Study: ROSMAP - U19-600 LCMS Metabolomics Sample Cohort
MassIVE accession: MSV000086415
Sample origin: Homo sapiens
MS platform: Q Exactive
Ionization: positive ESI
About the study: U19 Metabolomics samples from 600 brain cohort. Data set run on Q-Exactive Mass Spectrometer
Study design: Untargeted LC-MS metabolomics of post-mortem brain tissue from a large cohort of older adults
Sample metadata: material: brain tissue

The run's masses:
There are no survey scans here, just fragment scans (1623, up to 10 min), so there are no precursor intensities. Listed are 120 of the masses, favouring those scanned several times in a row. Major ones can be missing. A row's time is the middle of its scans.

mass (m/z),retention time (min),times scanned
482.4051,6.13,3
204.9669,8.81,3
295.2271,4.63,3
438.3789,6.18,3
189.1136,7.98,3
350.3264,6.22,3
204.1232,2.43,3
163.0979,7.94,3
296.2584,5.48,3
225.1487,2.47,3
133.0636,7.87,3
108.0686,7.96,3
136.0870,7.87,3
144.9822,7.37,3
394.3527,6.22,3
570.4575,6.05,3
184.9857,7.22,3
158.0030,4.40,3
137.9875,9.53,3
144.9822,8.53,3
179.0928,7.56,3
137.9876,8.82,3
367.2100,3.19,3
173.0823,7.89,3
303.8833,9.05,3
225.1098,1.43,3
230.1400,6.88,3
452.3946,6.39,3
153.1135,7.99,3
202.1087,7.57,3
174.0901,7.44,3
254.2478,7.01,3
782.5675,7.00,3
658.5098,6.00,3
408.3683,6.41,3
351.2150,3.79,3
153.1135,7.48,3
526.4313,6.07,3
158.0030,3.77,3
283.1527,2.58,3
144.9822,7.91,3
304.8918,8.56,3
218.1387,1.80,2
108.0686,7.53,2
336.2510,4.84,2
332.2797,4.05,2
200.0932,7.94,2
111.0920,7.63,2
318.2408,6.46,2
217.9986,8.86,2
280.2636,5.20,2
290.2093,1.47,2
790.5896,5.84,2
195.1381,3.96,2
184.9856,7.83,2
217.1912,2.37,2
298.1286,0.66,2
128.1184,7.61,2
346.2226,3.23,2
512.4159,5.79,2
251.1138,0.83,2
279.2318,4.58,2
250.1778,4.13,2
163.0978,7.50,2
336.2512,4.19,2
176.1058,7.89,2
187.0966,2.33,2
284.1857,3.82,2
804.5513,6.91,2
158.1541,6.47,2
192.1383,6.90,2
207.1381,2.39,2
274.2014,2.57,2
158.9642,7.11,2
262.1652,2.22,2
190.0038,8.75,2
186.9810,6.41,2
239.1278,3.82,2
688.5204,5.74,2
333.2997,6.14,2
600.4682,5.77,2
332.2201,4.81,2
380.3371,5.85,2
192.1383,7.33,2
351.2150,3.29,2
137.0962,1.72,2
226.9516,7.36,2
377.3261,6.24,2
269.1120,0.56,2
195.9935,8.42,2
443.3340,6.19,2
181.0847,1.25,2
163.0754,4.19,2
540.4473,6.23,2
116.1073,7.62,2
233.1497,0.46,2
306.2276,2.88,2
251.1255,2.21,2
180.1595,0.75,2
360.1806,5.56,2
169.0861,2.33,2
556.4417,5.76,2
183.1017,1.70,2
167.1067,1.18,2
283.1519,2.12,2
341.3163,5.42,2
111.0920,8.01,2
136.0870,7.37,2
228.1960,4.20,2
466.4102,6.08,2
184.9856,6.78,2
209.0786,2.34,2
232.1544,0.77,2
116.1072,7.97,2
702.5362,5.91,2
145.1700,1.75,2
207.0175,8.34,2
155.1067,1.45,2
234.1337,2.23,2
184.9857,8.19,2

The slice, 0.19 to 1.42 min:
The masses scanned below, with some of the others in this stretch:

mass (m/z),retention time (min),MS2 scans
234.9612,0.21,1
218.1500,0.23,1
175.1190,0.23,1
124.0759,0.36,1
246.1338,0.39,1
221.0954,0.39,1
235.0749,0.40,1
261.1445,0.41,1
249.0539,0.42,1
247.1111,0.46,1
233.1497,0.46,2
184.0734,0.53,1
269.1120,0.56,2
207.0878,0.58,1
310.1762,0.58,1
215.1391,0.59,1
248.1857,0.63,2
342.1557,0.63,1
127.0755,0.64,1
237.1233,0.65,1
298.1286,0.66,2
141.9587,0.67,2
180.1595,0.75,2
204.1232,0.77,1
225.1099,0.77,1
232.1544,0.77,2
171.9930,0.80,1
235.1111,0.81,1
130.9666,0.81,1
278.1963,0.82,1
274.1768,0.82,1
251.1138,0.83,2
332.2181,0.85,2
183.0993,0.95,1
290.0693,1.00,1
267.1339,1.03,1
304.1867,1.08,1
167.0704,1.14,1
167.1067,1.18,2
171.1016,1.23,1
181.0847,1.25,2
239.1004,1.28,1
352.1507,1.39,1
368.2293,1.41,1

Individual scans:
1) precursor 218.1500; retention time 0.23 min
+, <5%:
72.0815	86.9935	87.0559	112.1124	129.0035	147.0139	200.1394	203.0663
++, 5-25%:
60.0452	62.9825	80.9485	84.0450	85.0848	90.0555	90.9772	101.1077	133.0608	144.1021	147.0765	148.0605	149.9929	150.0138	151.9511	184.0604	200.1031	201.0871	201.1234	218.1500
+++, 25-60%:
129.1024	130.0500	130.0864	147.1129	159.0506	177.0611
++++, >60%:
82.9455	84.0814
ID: Composition C9H20N3O3+; not identified further. (p = 0.99). Class: Carboxylic acids and derivatives.
Annotated peaks: 218.1500: precursor; 201.1234: C9H17N2O3+ loss of NH3; 200.1394: C9H18N3O2+ loss of H2O; 147.1129: C6H15N2O2+ loss of C3H5NO; 147.0765: C5H11N2O3+ loss of C4H9N; 144.1021: C7H14NO2+ loss of C2H6N2O; 133.0608: C4H9N2O3+ loss of C5H11N; 130.0864: C6H12NO2+ loss of C3H8N2O; 130.0500: C5H8NO3+ loss of C4H12N2; 129.1024: C6H13N2O+ loss of C3H7NO2; 112.1124: C7H14N+ loss of C2H6N2O3; 101.1077: C5H13N2+ loss of C4H7NO3; 90.0555: C3H8NO2+ loss of C6H12N2O; 87.0559: C3H7N2O+ loss of C6H13NO2; 84.0814: C5H10N+ loss of C4H10N2O3; 84.0450: C4H6NO+ loss of C5H14N2O2; 72.0815: C4H10N+ loss of C5H10N2O3; 60.0452: C2H6NO+ loss of C7H14N2O2

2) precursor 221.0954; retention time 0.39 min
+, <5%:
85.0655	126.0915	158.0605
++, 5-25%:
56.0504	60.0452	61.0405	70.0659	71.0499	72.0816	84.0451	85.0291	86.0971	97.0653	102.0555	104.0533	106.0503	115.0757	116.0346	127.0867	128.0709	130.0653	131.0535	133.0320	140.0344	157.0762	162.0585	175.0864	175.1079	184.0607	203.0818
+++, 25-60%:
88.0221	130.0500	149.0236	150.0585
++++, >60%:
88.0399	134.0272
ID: Likely formula C8H16N2O3S ([M+H]+, ion C8H17N2O3S+). (p = 0.91). Class: Carboxylic acids and derivatives.
Annotated peaks: 175.1079: C7H15N2O3+ loss of CH2S; 162.0585: C6H12NO2S+ loss of C2H5NO; 150.0585: C5H12NO2S+ loss of C3H5NO; 134.0272: C4H8NO2S+ loss of C4H9NO; 133.0320: C5H9O2S+ loss of C3H8N2O; 130.0500: C5H8NO3+ loss of C3H9NS; 128.0709: C6H10NO2+ loss of C2H7NOS; 127.0867: C6H11N2O+ loss of C2H6O2S; 126.0915: C7H12NO+ loss of CH5NO2S; 116.0346: C4H6NO3+ loss of C4H11NS; 115.0757: C6H11O2+ loss of C2H6N2OS; 106.0503: C3H8NO3+ loss of C5H9NS; 104.0533: C4H10NS+ loss of C4H7NO3; 102.0555: C4H8NO2+ loss of C4H9NOS; 97.0653: C6H9O+ loss of C2H8N2O2S; 88.0399: C3H6NO2+ loss of C5H11NOS; 88.0221: C3H6NS+ loss of C5H11NO3; 86.0971: C5H12N+ loss of C3H5NO3S; 85.0655: C5H9O+ loss of C3H8N2O2S; 85.0291: C4H5O2+ loss of C4H12N2OS; 84.0451: C4H6NO+ loss of C4H11NO2S; 72.0816: C4H10N+ loss of C4H7NO3S; 71.0499: C4H7O+ loss of C4H10N2O2S; 70.0659: C4H8N+ loss of C4H9NO3S; 60.0452: C2H6NO+ loss of C6H11NO2S; 56.0504: C3H6N+ loss of C5H11NO3S

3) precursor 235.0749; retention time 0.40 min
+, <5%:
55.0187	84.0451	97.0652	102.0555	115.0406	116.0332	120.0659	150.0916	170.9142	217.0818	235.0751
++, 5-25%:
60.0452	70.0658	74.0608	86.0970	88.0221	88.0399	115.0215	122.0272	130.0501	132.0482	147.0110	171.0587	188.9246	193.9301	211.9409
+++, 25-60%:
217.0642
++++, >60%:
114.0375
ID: Likely formula C8H14N2O4S ([M+H]+, ion C8H15N2O4S+). (p = 0.85). Class: Carboxylic acids and derivatives.
Annotated peaks: 235.0751: precursor; 217.0642: C8H13N2O3S+ loss of H2O; 171.0587: C7H11N2OS+ loss of CH2O2 + H2O; 147.0110: C5H7O3S+ loss of C3H8N2O; 132.0482: C5H10NOS+ loss of C3H5NO3; 130.0501: C5H8NO3+ loss of C3H7NOS; 122.0272: C3H8NO2S+ loss of C5H7NO2; 115.0215: C5H7OS+ loss of C3H8N2O3; 114.0375: C5H8NS+ loss of C3H7NO4; 88.0399: C3H6NO2+ loss of C5H9NO2S; 88.0221: C3H6NS+ loss of C5H9NO4; 86.0970: C5H12N+ loss of C3H3NO4S; 84.0451: C4H6NO+ loss of C4H9NO3S; 74.0608: C3H8NO+ loss of C5H7NO3S; 70.0658: C4H8N+ loss of C4H7NO4S; 60.0452: C2H6NO+ loss of C6H9NO3S

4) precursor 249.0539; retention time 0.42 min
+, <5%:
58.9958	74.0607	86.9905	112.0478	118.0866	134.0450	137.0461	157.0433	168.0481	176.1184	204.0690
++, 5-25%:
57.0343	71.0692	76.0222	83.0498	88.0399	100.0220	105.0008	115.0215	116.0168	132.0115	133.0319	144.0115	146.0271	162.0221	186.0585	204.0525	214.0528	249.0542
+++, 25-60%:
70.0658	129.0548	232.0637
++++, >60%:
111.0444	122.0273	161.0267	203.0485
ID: Ion formula probably C8H13N2O5S+. (p = 0.70).
Annotated peaks: 249.0542: precursor; 203.0485: C7H11N2O3S+ loss of CH2O2; 162.0221: C5H8NO3S+ loss of C3H5NO2; 161.0267: C6H9O3S+ loss of C2H4N2O2; 146.0271: C5H8NO2S+ loss of C3H5NO3; 144.0115: C5H6NO2S+ loss of C3H7NO3; 134.0450: C4H8NO4+ loss of C4H5NOS; 133.0319: C5H9O2S+ loss of C3H4N2O3; 132.0115: C4H6NO2S+ loss of C4H7NO3; 129.0548: C6H9O3+ loss of C2H4N2O2S; 122.0273: C3H8NO2S+ loss of C5H5NO3; 118.0866: C5H12NO2+ loss of C3HNO3S; 116.0168: C4H6NOS+ loss of C4H7NO4; 115.0215: C5H7OS+ loss of C3H6N2O4; 111.0444: C6H7O2+ loss of C2H6N2O3S; 105.0008: C3H5O2S+ loss of C5H8N2O3; 100.0220: C4H6NS+ loss of C4H7NO5; 88.0399: C3H6NO2+ loss of C5H7NO3S; 83.0498: C5H7O+ loss of C3H6N2O4S; 76.0222: C2H6NS+ loss of C6H7NO5; 74.0607: C3H8NO+ loss of C5H5NO4S; 70.0658: C4H8N+ loss of C4H5NO5S; 57.0343: C3H5O+ loss of C5H8N2O4S

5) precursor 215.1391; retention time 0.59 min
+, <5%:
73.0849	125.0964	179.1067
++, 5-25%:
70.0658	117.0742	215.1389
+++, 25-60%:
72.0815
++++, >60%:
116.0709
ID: Valylproline, C10H18N2O3, [M+H]+, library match (level 2). SMILES CC(C)C(N)C(=O)N1CCCC1C(=O)O. Class: Organic acids and derivatives / Carboxylic acids and derivatives.
Annotated peaks: 215.1389: precursor; 116.0709: C5H10NO2+ (piece *N1CCCC1C(=O)O); 72.0815: C4H10N+ valine immonium; 70.0658: C4H8N+ pyrrolinium (proline/pyrrolidine immonium)

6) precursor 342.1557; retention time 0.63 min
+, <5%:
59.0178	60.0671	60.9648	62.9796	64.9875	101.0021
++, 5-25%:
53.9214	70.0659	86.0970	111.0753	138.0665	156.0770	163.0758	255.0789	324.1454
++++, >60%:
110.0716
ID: Composition C17H20N5O3+; not identified further. (p = 1.00). Class: Carboxylic acids and derivatives.
Annotated peaks: 324.1454: C17H18N5O2+ loss of H2O; 163.0758: C10H11O2+ loss of C7H9N5O; 156.0770: C6H10N3O2+ loss of C11H10N2O; 138.0665: C6H8N3O+; 110.0716: C5H8N3+; 86.0970: C5H12N+; 70.0659: C4H8N+

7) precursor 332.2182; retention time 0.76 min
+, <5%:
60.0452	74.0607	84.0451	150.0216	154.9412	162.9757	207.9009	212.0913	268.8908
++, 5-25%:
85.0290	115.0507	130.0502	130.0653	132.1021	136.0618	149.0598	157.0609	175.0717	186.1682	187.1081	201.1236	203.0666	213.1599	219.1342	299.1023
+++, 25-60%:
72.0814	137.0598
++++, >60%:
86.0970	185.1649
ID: Likely formula C15H29N3O5 ([M+H]+, ion C15H30N3O5+). (p = 0.83).
Annotated peaks: 219.1342: C9H19N2O4+ loss of C6H11NO; 213.1599: C11H21N2O2+ loss of C4H9NO3; 203.0666: C7H11N2O5+ loss of C8H19N; 201.1236: C9H17N2O3+ loss of C6H13NO2; 187.1081: C8H15N2O3+ loss of C7H15NO2; 185.1649: C10H21N2O+ loss of C5H9NO4; 175.0717: C6H11N2O4+ loss of C9H19NO; 157.0609: C6H9N2O3+ loss of C9H21NO2; 149.0598: C9H9O2+; 137.0598: C8H9O2+; 132.1021: C6H14NO2+; 130.0653: C9H8N+; 130.0502: C5H8NO3+; 115.0507: C4H7N2O2+; 86.0970: C5H12N+; 85.0290: C4H5O2+; 84.0451: C4H6NO+; 74.0607: C3H8NO+; 72.0814: C4H10N+; 60.0452: C2H6NO+
Ranked candidates for C15H29N3O5 [M+H]+: Leu-Val-Thr, CC(C)CC(N)C(=O)NC(C(=O)NC(C(=O)O)C(C)O)C(C)C, p=0.21; Ile-Ser-Ile, CCC(C)C(N)C(=O)NC(CO)C(=O)NC(C(=O)O)C(C)CC, p=0.10; Leu-Ser-Ile, CCC(C)C(NC(=O)C(CO)NC(=O)C(N)CC(C)C)C(=O)O, p=0.08; Ile-Val-Thr, CCC(C)C(N)C(=O)NC(C(=O)NC(C(=O)O)C(C)O)C(C)C, p=0.03; something else, p=0.58

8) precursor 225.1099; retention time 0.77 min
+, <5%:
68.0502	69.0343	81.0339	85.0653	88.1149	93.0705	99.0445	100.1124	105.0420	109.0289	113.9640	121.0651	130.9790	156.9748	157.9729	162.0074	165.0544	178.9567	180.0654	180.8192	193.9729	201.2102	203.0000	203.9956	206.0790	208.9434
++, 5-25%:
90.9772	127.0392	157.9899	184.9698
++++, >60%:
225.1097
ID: Composition C10H18NaO4+; not identified further. This ion alone may not settle the call.

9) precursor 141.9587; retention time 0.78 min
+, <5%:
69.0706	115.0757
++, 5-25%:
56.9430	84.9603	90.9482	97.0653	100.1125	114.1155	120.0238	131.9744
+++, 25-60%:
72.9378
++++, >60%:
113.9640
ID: Likely inorganic or metal-containing ion. (p = 0.80)

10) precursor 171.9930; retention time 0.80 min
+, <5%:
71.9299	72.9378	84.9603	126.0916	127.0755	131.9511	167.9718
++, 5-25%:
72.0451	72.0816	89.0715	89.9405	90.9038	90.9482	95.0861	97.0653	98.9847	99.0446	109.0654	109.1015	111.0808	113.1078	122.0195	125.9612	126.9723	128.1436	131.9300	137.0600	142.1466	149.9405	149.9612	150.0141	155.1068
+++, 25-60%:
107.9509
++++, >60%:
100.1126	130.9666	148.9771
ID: Likely inorganic or metal-containing ion. (p = 0.80)

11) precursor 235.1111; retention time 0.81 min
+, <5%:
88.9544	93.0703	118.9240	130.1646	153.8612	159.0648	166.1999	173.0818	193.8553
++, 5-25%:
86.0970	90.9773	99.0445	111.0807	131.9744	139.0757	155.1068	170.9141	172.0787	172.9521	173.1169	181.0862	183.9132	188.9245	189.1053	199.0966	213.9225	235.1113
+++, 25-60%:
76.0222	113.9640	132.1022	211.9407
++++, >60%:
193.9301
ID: Likely formula C9H18N2O3S ([M+H]+, ion C9H19N2O3S+). Some main peaks are unassigned, so the spectrum may be mixed.

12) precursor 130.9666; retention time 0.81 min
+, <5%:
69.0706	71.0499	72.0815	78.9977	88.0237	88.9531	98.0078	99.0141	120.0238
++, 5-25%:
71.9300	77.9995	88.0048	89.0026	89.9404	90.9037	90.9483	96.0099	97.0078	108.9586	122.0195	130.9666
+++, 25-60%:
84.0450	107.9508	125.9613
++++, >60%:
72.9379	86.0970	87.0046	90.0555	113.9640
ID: Probably not a sample metabolite as such: iron adduct ion, FeC2H5NO2+. (p = 0.97)

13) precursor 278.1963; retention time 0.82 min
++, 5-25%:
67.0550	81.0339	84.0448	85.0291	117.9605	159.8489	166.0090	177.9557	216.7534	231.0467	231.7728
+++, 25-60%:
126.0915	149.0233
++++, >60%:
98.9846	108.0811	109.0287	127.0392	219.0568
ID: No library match. No confident formula.

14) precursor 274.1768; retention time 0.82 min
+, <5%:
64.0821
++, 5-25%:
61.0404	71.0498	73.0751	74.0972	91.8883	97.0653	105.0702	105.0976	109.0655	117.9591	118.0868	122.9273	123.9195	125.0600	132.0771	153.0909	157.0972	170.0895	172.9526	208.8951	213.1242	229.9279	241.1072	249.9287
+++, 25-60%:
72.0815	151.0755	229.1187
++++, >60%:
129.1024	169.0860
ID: Ion formula probably C12H24N3O4+. This scan alone may not settle the call. (p = 0.72).
Annotated peaks: 229.1187: C10H17N2O4+ loss of C2H7N; 213.1242: C10H17N2O3+ loss of C2H7NO; 169.0860: C9H13O3+ loss of C3H11N3O; 157.0972: C7H13N2O2+ loss of C5H11NO2; 153.0909: C9H13O2+ loss of C3H11N3O2; 151.0755: C9H11O2+; 132.0771: C4H10N3O2+ loss of C8H14O2; 129.1024: C6H13N2O+ loss of C6H11NO3; 125.0600: C7H9O2+ loss of C5H15N3O2; 118.0868: C5H12NO2+ loss of C7H12N2O2; 109.0655: C7H9O+ loss of C5H15N3O3; 105.0702: C8H9+; 97.0653: C6H9O+ loss of C6H15N3O3; 74.0972: C4H12N+; 72.0815: C4H10N+; 71.0498: C4H7O+
Ranked candidates for C12H23N3O4 [M+H]+: Gly-Val-Val, CC(C)C(NC(=O)C(NC(=O)CN)C(C)C)C(=O)O, p=0.29; Val-Gly-Val, CC(C)C(N)C(=O)NCC(=O)NC(C(=O)O)C(C)C, p=0.03; something else, p=0.68

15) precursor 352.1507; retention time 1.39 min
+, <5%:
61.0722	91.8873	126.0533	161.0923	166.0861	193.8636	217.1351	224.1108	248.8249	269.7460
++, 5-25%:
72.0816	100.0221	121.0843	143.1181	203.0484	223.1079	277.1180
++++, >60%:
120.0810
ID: Likely formula C16H21N3O6 ([M+H]+, ion C16H22N3O6+). (p = 0.91). Class: Carboxylic acids and derivatives.
Annotated peaks: 277.1180: C14H17N2O4+ loss of C2H5NO2; 223.1079: C11H15N2O3+ loss of C5H7NO3; 166.0861: C9H12NO2+ loss of C7H10N2O4; 161.0923: C6H13N2O3+ loss of C10H9NO3; 143.1181: C7H15N2O+; 120.0810: C8H10N+; 72.0816: C4H10N+
Ranked candidates for C16H21N3O6 [M+H]+: NC(CCC(=O)NC(Cc1ccccc1)C(=O)NCC(=O)O)C(=O)O (in silico), p=0.20; Glu-Phe-Gly, NC(CCC(=O)O)C(=O)NC(Cc1ccccc1)C(=O)NCC(=O)O, p=0.04; Gly-Phe-Glu, NCC(=O)NC(Cc1ccccc1)C(=O)NC(CCC(=O)O)C(=O)O, p=0.03; something else, p=0.73

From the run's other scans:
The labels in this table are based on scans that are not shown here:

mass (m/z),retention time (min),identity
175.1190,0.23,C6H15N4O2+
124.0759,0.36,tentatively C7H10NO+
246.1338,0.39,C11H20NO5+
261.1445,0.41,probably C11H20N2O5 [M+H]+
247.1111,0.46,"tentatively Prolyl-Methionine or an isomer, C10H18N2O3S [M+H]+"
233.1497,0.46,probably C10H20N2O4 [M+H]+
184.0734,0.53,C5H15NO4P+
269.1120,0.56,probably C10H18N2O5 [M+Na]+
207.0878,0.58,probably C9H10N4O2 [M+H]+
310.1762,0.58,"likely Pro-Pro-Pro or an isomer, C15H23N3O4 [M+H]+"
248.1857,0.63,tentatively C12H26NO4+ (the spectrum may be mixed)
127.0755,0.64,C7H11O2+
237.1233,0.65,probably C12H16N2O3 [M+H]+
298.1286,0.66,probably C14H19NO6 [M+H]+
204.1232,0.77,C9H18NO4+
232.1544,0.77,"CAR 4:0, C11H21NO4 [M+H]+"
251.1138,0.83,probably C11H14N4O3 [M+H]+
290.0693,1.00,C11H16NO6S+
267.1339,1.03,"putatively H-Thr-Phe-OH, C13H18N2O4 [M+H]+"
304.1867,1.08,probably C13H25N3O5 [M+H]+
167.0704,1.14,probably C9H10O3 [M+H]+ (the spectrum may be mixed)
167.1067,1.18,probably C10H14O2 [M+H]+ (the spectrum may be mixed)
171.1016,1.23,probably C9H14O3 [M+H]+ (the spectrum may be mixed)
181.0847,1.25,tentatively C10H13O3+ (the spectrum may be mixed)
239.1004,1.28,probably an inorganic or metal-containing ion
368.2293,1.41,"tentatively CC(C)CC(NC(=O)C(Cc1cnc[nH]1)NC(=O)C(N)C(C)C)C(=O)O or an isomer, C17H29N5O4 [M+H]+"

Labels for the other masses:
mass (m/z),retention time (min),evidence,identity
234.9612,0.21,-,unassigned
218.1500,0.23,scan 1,C9H20N3O3+
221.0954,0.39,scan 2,probably C8H16N2O3S [M+H]+
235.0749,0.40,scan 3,probably C8H14N2O4S [M+H]+
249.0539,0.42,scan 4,tentatively C8H13N2O5S+
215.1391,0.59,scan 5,"putatively Valylproline, C10H18N2O3 [M+H]+"
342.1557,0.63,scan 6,C17H20N5O3+
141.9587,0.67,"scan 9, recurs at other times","probably an inorganic or metal-containing ion (perhaps background, or a peak's tail)"
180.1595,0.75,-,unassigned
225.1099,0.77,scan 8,probably C10H18NaO4+
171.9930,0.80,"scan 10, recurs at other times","probably an inorganic or metal-containing ion (perhaps background, or a peak's tail)"
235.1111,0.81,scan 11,probably C9H18N2O3S [M+H]+ (the spectrum may be mixed)
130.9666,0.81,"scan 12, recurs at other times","probably an iron adduct ion (perhaps background, or a peak's tail)"
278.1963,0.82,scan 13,unassigned
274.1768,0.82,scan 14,tentatively C12H24N3O4+
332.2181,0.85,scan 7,probably C15H29N3O5 [M+H]+
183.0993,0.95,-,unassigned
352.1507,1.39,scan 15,probably C16H21N3O6 [M+H]+